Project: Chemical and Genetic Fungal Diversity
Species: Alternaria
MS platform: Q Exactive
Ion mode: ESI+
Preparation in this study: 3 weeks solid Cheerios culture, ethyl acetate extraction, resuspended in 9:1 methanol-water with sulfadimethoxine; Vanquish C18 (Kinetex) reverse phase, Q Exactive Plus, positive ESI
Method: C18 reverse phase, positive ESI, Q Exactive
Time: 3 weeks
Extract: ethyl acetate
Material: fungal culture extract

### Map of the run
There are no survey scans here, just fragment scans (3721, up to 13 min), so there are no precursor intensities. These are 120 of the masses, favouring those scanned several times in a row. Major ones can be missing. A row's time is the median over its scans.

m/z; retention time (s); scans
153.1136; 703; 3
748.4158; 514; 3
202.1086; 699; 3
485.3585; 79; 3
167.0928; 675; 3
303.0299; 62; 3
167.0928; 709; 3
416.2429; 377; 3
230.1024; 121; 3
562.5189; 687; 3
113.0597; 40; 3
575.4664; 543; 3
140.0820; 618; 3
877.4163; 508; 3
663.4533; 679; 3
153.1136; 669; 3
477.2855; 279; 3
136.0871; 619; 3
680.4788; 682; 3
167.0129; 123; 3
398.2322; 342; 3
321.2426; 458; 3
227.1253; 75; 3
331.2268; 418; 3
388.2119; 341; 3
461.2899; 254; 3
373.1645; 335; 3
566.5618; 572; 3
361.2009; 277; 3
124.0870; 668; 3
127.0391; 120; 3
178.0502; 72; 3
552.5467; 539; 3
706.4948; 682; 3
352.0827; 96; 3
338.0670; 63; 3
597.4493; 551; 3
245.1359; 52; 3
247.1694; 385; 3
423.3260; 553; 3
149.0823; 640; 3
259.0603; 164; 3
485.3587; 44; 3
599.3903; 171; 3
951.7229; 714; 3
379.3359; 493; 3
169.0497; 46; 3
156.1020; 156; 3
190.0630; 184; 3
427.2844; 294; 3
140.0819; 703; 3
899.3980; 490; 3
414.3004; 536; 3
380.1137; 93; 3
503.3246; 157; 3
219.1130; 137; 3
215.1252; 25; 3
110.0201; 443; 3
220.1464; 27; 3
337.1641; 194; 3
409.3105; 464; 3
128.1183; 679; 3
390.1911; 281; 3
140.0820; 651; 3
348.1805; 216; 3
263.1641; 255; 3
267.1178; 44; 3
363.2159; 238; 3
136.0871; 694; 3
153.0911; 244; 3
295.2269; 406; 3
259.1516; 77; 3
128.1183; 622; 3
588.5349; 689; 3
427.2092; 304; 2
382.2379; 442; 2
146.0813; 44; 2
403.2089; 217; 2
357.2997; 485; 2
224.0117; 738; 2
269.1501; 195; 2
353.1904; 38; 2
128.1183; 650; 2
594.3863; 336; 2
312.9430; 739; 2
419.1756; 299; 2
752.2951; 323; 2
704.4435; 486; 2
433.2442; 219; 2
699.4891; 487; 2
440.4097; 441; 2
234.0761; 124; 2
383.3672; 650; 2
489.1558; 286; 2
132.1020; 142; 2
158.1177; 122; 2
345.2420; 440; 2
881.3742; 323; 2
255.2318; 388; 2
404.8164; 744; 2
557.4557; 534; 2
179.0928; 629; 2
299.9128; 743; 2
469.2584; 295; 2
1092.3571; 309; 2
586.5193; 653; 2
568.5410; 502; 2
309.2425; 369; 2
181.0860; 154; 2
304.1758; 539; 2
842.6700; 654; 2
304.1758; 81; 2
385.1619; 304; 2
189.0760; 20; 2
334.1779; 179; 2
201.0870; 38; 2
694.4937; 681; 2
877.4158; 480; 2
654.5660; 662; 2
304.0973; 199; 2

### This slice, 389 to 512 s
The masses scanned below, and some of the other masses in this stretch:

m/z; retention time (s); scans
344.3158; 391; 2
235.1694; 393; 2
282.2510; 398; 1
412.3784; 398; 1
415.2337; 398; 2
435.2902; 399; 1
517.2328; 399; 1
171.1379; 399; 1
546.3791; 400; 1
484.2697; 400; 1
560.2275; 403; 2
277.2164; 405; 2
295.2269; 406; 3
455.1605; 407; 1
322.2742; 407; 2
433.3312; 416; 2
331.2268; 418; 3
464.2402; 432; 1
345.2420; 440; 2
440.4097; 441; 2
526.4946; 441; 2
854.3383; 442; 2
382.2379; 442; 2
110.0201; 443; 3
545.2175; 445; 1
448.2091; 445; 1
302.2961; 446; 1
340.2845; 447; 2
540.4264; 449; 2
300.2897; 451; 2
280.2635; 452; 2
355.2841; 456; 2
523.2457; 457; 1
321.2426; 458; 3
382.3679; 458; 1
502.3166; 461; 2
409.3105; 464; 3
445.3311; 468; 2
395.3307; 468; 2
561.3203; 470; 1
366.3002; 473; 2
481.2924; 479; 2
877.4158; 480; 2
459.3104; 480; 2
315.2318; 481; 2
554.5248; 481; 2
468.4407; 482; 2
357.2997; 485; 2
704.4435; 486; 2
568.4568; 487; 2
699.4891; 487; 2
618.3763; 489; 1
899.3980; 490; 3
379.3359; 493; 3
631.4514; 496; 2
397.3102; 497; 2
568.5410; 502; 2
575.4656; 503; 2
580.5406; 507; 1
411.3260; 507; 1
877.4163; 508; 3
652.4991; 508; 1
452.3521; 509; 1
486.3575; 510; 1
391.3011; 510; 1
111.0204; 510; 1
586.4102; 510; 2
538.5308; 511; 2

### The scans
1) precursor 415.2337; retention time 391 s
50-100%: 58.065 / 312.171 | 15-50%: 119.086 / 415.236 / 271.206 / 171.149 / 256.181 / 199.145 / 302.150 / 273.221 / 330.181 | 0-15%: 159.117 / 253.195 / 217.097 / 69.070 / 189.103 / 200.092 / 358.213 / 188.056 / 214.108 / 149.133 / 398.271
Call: Tentatively Tentoxin, CC(C)CC1NC(=O)C(C)N(C)C(=O)CNC(=O)C(=Cc2ccccc2)N(C)C1=O or a related isomer (C22H30N4O4, [M+H]+). Likely class: Carboxylic acids and derivatives.
Fragment ions: 58.065 C3H8N+; 69.070 C5H9+; 119.086 C9H11+; 149.133 C11H17+; 159.117 C12H15+; 171.149 C9H19N2O+; 189.103 C11H13N2O+; 199.145 C10H19N2O2+; 200.092 C9H14NO4+; 214.108 C10H16NO4+; 217.097 C12H13N2O2+ (loss of C10H18N2O2); 253.195 C19H25+ (loss of C3H6N4O4); 256.181 C16H22N3+ (loss of C6H9NO4); 271.206 C19H27O+ (loss of C3H4N4O3); 273.221 C19H29O+ (loss of C3H2N4O3); 302.150 C16H20N3O3+ (loss of C6H11NO); 312.171 C18H22N3O2+ (loss of C4H9NO2); 330.181 C18H24N3O3+ (loss of C4H7NO); 358.213 C20H28N3O3+ (loss of C2H3NO); 415.236 C22H31N4O4+ precursor

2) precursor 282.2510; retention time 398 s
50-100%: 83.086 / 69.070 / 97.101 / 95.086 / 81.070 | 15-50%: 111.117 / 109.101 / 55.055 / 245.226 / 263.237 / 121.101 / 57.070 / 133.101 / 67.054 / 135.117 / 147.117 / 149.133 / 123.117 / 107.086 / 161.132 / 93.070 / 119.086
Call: Ion formula C18H33O2+; adduct and structure open. What was isolated is the M+1 isotope of that ion.

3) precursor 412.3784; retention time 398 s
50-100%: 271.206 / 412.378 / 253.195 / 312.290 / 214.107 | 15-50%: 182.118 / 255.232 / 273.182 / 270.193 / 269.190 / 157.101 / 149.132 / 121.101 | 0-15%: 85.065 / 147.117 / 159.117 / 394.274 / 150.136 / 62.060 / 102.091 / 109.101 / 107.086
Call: Ion formula C25H50NO3+; adduct and structure open. This scan alone may not settle the call.

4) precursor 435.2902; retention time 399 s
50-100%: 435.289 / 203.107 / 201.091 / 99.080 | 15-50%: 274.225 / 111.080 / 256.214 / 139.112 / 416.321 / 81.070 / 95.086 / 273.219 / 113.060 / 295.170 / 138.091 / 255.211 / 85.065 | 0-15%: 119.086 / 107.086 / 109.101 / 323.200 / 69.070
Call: Tentative composition C29H39O3+. This ion alone may not settle the call.
Fragment ions: 69.070 C5H9+; 81.070 C6H9+; 85.065 C5H9O+; 95.086 C7H11+; 99.080 C6H11O+; 107.086 C8H11+; 109.101 C8H13+; 111.080 C7H11O+; 113.060 C6H9O2+; 119.086 C9H11+; 139.112 C9H15O+; 201.091 C13H13O2+; 203.107 C13H15O2+; 255.211 C19H27+ (loss of C10H12O3); 295.170 C20H23O2+ (loss of C9H16O); 323.200 C22H27O2+ (loss of C7H12O); 435.289 C29H39O3+ precursor

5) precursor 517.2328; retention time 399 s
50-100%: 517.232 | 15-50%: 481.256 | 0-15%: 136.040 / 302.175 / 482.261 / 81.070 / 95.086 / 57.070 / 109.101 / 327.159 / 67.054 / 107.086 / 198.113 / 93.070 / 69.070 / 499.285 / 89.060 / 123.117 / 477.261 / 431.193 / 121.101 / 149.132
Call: Likely formula C27H39ClO6 ([M+Na]+, ion C27H39ClNaO6+). This scan alone may not settle the call.
Fragment ions: 57.070 C4H9+; 67.054 C5H7+; 69.070 C5H9+; 81.070 C6H9+; 93.070 C7H9+; 95.086 C7H11+; 107.086 C8H11+; 109.101 C8H13+; 121.101 C9H13+; 123.117 C9H15+; 149.132 C11H17+; 327.159 C20H23O4+; 481.256 C27H38NaO6+ (loss of HCl); 517.232 C27H39ClNaO6+ precursor

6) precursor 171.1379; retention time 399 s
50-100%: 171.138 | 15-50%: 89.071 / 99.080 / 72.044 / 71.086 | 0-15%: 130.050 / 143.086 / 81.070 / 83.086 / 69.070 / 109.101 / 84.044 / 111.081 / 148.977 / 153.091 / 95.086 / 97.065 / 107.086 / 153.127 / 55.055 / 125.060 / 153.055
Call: Likely formula C10H18O2 ([M+H]+, ion C10H19O2+).

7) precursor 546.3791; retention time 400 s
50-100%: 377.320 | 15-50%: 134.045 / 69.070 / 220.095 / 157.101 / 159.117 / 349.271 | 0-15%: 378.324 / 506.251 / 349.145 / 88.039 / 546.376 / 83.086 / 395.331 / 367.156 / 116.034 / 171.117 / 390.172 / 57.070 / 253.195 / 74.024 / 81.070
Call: Tentative composition C32H52NO6+. This ion alone may not settle the call.
Fragment ions: 57.070 C4H9+; 69.070 C5H9+; 74.024 C2H4NO2+; 81.070 C6H9+; 83.086 C6H11+; 88.039 C3H6NO2+; 116.034 C4H6NO3+; 134.045 C4H8NO4+; 157.101 C12H13+; 159.117 C12H15+; 171.117 C13H15+; 253.195 C19H25+; 377.320 C28H41+ (loss of C4H11NO6); 395.331 C28H43O+ (loss of C4H9NO5); 546.376 C32H52NO6+ precursor

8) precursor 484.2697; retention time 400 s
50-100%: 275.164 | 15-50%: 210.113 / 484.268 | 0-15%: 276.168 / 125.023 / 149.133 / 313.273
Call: Tentative composition C28H38NO6+.
Fragment ions: 125.023 C6H5O3+; 149.133 C11H17+; 210.113 C11H16NO3+; 275.164 C17H23O3+; 484.268 C28H38NO6+ precursor

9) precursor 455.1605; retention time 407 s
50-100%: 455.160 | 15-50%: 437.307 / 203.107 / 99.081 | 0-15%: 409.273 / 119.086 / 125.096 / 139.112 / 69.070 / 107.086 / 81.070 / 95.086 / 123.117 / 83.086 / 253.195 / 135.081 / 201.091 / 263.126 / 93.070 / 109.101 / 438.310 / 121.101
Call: Likely formula C24H29ClO5 ([M+Na]+, ion C24H29ClNaO5+). This scan alone may not settle the call.
Fragment ions: 69.070 C5H9+; 81.070 C6H9+; 83.086 C6H11+; 93.070 C7H9+; 95.086 C7H11+; 99.081 C6H11O+; 107.086 C8H11+; 109.101 C8H13+; 119.086 C9H11+; 121.101 C9H13+; 123.117 C9H15+; 125.096 C8H13O+; 135.081 C9H11O+; 139.112 C9H15O+; 201.091 C13H13O2+; 203.107 C13H15O2+; 253.195 C19H25+; 263.126 C13H20NaO4+ (loss of C11H9ClO); 455.160 C24H29ClNaO5+ precursor

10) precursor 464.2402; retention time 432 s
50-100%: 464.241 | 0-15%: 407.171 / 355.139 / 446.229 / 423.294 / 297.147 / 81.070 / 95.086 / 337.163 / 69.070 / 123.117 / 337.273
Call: Tentative composition C26H35NNaO5+. This ion alone may not settle the call.
Fragment ions: 69.070 C5H9+; 81.070 C6H9+; 95.086 C7H11+; 123.117 C9H15+; 297.147 C17H22NaO3+ (loss of C9H13NO2); 355.139 C18H22NNaO5+•; 407.171 C22H26NNaO5+•; 464.241 C26H35NNaO5+ precursor

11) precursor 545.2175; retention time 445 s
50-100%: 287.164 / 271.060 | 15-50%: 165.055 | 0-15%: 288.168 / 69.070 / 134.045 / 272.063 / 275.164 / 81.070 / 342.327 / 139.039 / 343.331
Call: Low-mass fragments fit 81.070 C6H9+, 69.070 C5H9+.

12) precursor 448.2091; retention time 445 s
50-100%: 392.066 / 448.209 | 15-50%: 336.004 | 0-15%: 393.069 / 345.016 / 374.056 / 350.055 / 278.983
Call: Ion formula C25H31NNaO5+; adduct and structure open. This ion alone may not settle the call. Some main peaks are unassigned, so the spectrum may be mixed.

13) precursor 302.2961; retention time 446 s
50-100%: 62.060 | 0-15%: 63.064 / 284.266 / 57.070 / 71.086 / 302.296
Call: Low-mass fragments fit 62.060 C2H8NO+, 57.070 C4H9+.

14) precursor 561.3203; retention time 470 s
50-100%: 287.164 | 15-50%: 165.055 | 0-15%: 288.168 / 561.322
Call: Tentative formulas, best first: C35H45O6+ 0.40; C27H49N2O8S+ 0.29.

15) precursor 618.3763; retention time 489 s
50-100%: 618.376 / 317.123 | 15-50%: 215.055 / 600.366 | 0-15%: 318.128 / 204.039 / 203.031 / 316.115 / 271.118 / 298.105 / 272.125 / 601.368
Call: Neutral losses: H2O to 600.366. Tentative formulas, best first: C31H57NO9P+ 0.84. If right, neutral C31H56NO9P, [M+H]+. Assuming C31H57NO9P+: fragments: 600.366 C31H55NO8P+, 316.115 C10H23NO8P+, 298.105 C10H21NO7P+, 272.125 C9H23NO6P+, 271.118 C13H19O6+, 215.055 C9H11O6+, 203.031 C4H12O7P+.

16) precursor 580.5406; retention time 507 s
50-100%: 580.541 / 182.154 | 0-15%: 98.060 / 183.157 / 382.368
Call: Tentative formulas, best first: C35H70N3O3+ 0.87. If right, neutral C35H69N3O3, [M+H]+. Assuming C35H70N3O3+: fragments: 382.368 C24H48NO2+, 182.154 C11H20NO+, 98.060 C5H8NO+.

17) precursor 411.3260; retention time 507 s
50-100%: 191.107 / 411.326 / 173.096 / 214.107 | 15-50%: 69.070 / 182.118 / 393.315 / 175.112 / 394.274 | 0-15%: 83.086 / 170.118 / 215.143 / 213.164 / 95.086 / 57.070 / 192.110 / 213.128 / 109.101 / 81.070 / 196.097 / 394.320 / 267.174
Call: Tentatively CC(C)C(C)C=CC(C)C1CCC2C3=C(CCC21C)C1(C)CCC(O)CC1=CC3=O or a related isomer (C28H42O2, [M+H]+).
Possible structures (probability): CC(C)C(C)C=CC(C)C1CCC2C3=C(CCC21C)C1(C)CCC(O)CC1=CC3=O as [M+H]+ 36%; Ergosterol peroxide, CC(C)C(C)C=CC(C)C1CCC2C1(C)CCC1C23C=CC2(CC(O)CCC12C)OO3 as [M+H-H2O]+ 5%; something else 59%
Fragment ions: 57.070 C4H9+; 69.070 C5H9+; 81.070 C6H9+; 83.086 C6H11+; 95.086 C7H11+; 109.101 C8H13+; 173.096 C12H13O+; 175.112 C12H15O+; 191.107 C12H15O2+; 213.128 C15H17O+ (loss of C13H26O); 213.164 C16H21+ (loss of C12H22O2); 215.143 C15H19O+ (loss of C13H24O); 267.174 C19H23O+ (loss of C9H20O); 393.315 C28H41O+ (loss of H2O); 411.326 C28H43O2+ precursor

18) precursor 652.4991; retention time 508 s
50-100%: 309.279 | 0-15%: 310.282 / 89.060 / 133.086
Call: Tentatively CCCCCCCCC=CCCCCCCCC(=O)OCCOCCOCCOCCOCCOCCOCCOCCO or a related isomer (C34H66O10, [M+NH4]+). Likely class: Fatty Acyls.
Fragment ions: 309.279 C20H37O2+

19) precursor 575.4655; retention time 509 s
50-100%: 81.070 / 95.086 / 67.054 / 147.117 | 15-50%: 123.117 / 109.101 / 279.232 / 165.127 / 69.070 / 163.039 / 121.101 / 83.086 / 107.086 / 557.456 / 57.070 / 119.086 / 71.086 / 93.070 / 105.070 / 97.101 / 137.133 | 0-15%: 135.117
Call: Tentative composition C36H63O5+.
Fragment ions: 57.070 C4H9+; 67.054 C5H7+; 69.070 C5H9+; 71.086 C5H11+; 81.070 C6H9+; 83.086 C6H11+; 93.070 C7H9+; 95.086 C7H11+; 97.101 C7H13+; 105.070 C8H9+; 107.086 C8H11+; 109.101 C8H13+; 119.086 C9H11+; 121.101 C9H13+; 123.117 C9H15+; 135.117 C10H15+; 137.133 C10H17+; 147.117 C11H15+; 163.039 C9H7O3+; 165.127 C11H17O+; 279.232 C18H31O2+; 557.456 C36H61O4+ (loss of H2O)

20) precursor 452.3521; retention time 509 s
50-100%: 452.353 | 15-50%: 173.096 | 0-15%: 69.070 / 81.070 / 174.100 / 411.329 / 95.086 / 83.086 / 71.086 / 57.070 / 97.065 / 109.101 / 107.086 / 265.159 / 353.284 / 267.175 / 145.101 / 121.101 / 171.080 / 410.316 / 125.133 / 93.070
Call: Likely formula C30H42O2 ([M+NH4]+, ion C30H46NO2+).
Fragment ions: 57.070 C4H9+; 69.070 C5H9+; 71.086 C5H11+; 81.070 C6H9+; 83.086 C6H11+; 93.070 C7H9+; 95.086 C7H11+; 97.065 C6H9O+; 107.086 C8H11+; 109.101 C8H13+; 121.101 C9H13+; 125.133 C9H17+; 145.101 C11H13+; 171.080 C12H11O+; 173.096 C12H13O+; 265.159 C19H21O+ (loss of C11H25NO); 267.175 C19H23O+ (loss of C11H23NO); 353.284 C25H37O+ (loss of C5H9NO); 452.353 C30H46NO2+ precursor

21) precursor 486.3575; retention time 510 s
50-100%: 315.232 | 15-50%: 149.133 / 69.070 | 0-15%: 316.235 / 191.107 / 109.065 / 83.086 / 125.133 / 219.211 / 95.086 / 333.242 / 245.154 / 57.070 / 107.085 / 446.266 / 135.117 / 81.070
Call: Tentative composition C30H48NO4+. This ion alone may not settle the call.
Fragment ions: 57.070 C4H9+; 69.070 C5H9+; 81.070 C6H9+; 83.086 C6H11+; 95.086 C7H11+; 107.085 C8H11+; 109.065 C7H9O+; 125.133 C9H17+; 135.117 C10H15+; 149.133 C11H17+; 191.107 C12H15O2+; 219.211 C16H27+; 245.154 C16H21O2+; 315.232 C21H31O2+ (loss of C9H17NO2); 333.242 C21H33O3+ (loss of C9H15NO)

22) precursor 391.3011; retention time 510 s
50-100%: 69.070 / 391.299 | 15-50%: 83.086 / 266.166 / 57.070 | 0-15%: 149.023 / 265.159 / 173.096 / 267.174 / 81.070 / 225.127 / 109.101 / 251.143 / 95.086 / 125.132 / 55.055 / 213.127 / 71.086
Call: Low-mass fragments fit 125.132 C9H17+, 109.101 C8H13+, 95.086 C7H11+, 83.086 C6H11+, 81.070 C6H9+, 69.070 C5H9+, 57.070 C4H9+, 55.055 C4H7+.

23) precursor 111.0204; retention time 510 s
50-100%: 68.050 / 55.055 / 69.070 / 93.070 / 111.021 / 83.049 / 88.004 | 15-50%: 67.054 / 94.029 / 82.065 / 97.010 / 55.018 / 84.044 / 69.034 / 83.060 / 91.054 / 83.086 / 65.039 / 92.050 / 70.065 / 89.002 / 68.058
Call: Low-mass fragments fit 55.018 C3H3O+.

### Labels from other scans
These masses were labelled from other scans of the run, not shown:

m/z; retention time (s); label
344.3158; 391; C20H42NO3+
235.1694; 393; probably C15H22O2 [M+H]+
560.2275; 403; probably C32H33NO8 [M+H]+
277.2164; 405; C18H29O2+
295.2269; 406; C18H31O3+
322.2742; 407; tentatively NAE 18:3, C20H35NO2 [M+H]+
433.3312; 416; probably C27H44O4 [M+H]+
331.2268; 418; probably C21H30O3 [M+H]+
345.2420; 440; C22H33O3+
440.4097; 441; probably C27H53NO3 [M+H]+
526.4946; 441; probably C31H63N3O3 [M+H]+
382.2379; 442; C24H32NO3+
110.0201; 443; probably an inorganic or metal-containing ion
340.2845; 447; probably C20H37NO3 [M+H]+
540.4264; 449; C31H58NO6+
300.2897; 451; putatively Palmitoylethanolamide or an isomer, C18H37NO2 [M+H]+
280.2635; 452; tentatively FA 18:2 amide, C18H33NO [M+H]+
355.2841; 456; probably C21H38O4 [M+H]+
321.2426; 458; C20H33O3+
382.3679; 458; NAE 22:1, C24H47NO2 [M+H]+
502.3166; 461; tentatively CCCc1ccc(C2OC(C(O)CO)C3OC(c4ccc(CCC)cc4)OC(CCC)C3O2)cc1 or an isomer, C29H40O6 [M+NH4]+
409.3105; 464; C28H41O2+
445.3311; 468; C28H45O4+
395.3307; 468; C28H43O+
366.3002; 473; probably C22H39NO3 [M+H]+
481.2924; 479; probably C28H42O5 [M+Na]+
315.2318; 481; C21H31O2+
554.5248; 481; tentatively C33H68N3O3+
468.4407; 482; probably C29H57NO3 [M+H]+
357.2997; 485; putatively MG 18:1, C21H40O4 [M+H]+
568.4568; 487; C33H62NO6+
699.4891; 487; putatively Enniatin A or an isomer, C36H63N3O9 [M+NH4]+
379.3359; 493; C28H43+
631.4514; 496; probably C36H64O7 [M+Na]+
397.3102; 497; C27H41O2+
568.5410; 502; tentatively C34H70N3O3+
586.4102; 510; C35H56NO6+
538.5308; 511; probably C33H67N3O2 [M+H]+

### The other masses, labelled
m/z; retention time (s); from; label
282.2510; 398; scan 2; perhaps an isotope peak of C18H33O2+
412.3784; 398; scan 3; probably C25H50NO3+
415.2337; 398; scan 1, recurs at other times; tentatively Tentoxin or an isomer, C22H30N4O4 [M+H]+ (perhaps background, or a peak's tail)
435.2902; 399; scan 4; tentatively C29H39O3+
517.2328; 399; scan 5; probably C27H39ClO6 [M+Na]+
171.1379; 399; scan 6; probably C10H18O2 [M+H]+
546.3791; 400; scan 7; tentatively C32H52NO6+
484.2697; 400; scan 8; tentatively C28H38NO6+
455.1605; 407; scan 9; probably C24H29ClO5 [M+Na]+
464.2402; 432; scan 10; tentatively C26H35NNaO5+
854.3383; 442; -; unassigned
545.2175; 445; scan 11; unassigned
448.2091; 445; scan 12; probably C25H31NNaO5+ (the spectrum may be mixed)
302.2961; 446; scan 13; unassigned
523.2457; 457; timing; probably [M+K]+ of the molecule that gives 502.3166 (C29H40O6)
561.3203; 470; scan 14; unassigned
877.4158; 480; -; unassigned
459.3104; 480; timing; probably [M+H]+ of the molecule that gives 481.2924 (C28H42O5)
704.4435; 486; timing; probably [M+Na]+ of the molecule that gives 699.4891 (putatively Enniatin A or an isomer)
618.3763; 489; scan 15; unassigned
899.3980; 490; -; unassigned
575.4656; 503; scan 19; tentatively C36H63O5+
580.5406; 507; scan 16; unassigned
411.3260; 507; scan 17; tentatively CC(C)C(C)C=CC(C)C1CCC2C3=C(CCC21C)C1(C)CCC(O)CC1=CC3=O or an isomer, C28H42O2 [M+H]+
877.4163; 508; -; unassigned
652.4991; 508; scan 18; tentatively CCCCCCCCC=CCCCCCCCC(=O)OCCOCCOCCOCCOCCOCCOCCOCCO or an isomer, C34H66O10 [M+NH4]+, usually a lab contaminant
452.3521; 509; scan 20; probably C30H42O2 [M+NH4]+
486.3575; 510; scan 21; tentatively C30H48NO4+
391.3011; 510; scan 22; unassigned
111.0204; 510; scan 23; unassigned

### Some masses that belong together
- At 461 s, 2 masses probably come from one molecule, tentatively CCCc1ccc(C2OC(C(O)CO)C3OC(c4ccc(CCC)cc4)OC(CCC)C3O2)cc1 or an isomer (C29H40O6): 502.3166 [M+NH4]+ and 523.2457 [M+K]+.
- At 479 s, 2 masses probably come from one molecule, C28H42O5: 481.2924 [M+Na]+ and 459.3104 [M+H]+.
- At 487 s, 2 masses probably come from one molecule, putatively Enniatin A or an isomer (C36H63N3O9): 699.4891 [M+NH4]+ and 704.4435 [M+Na]+.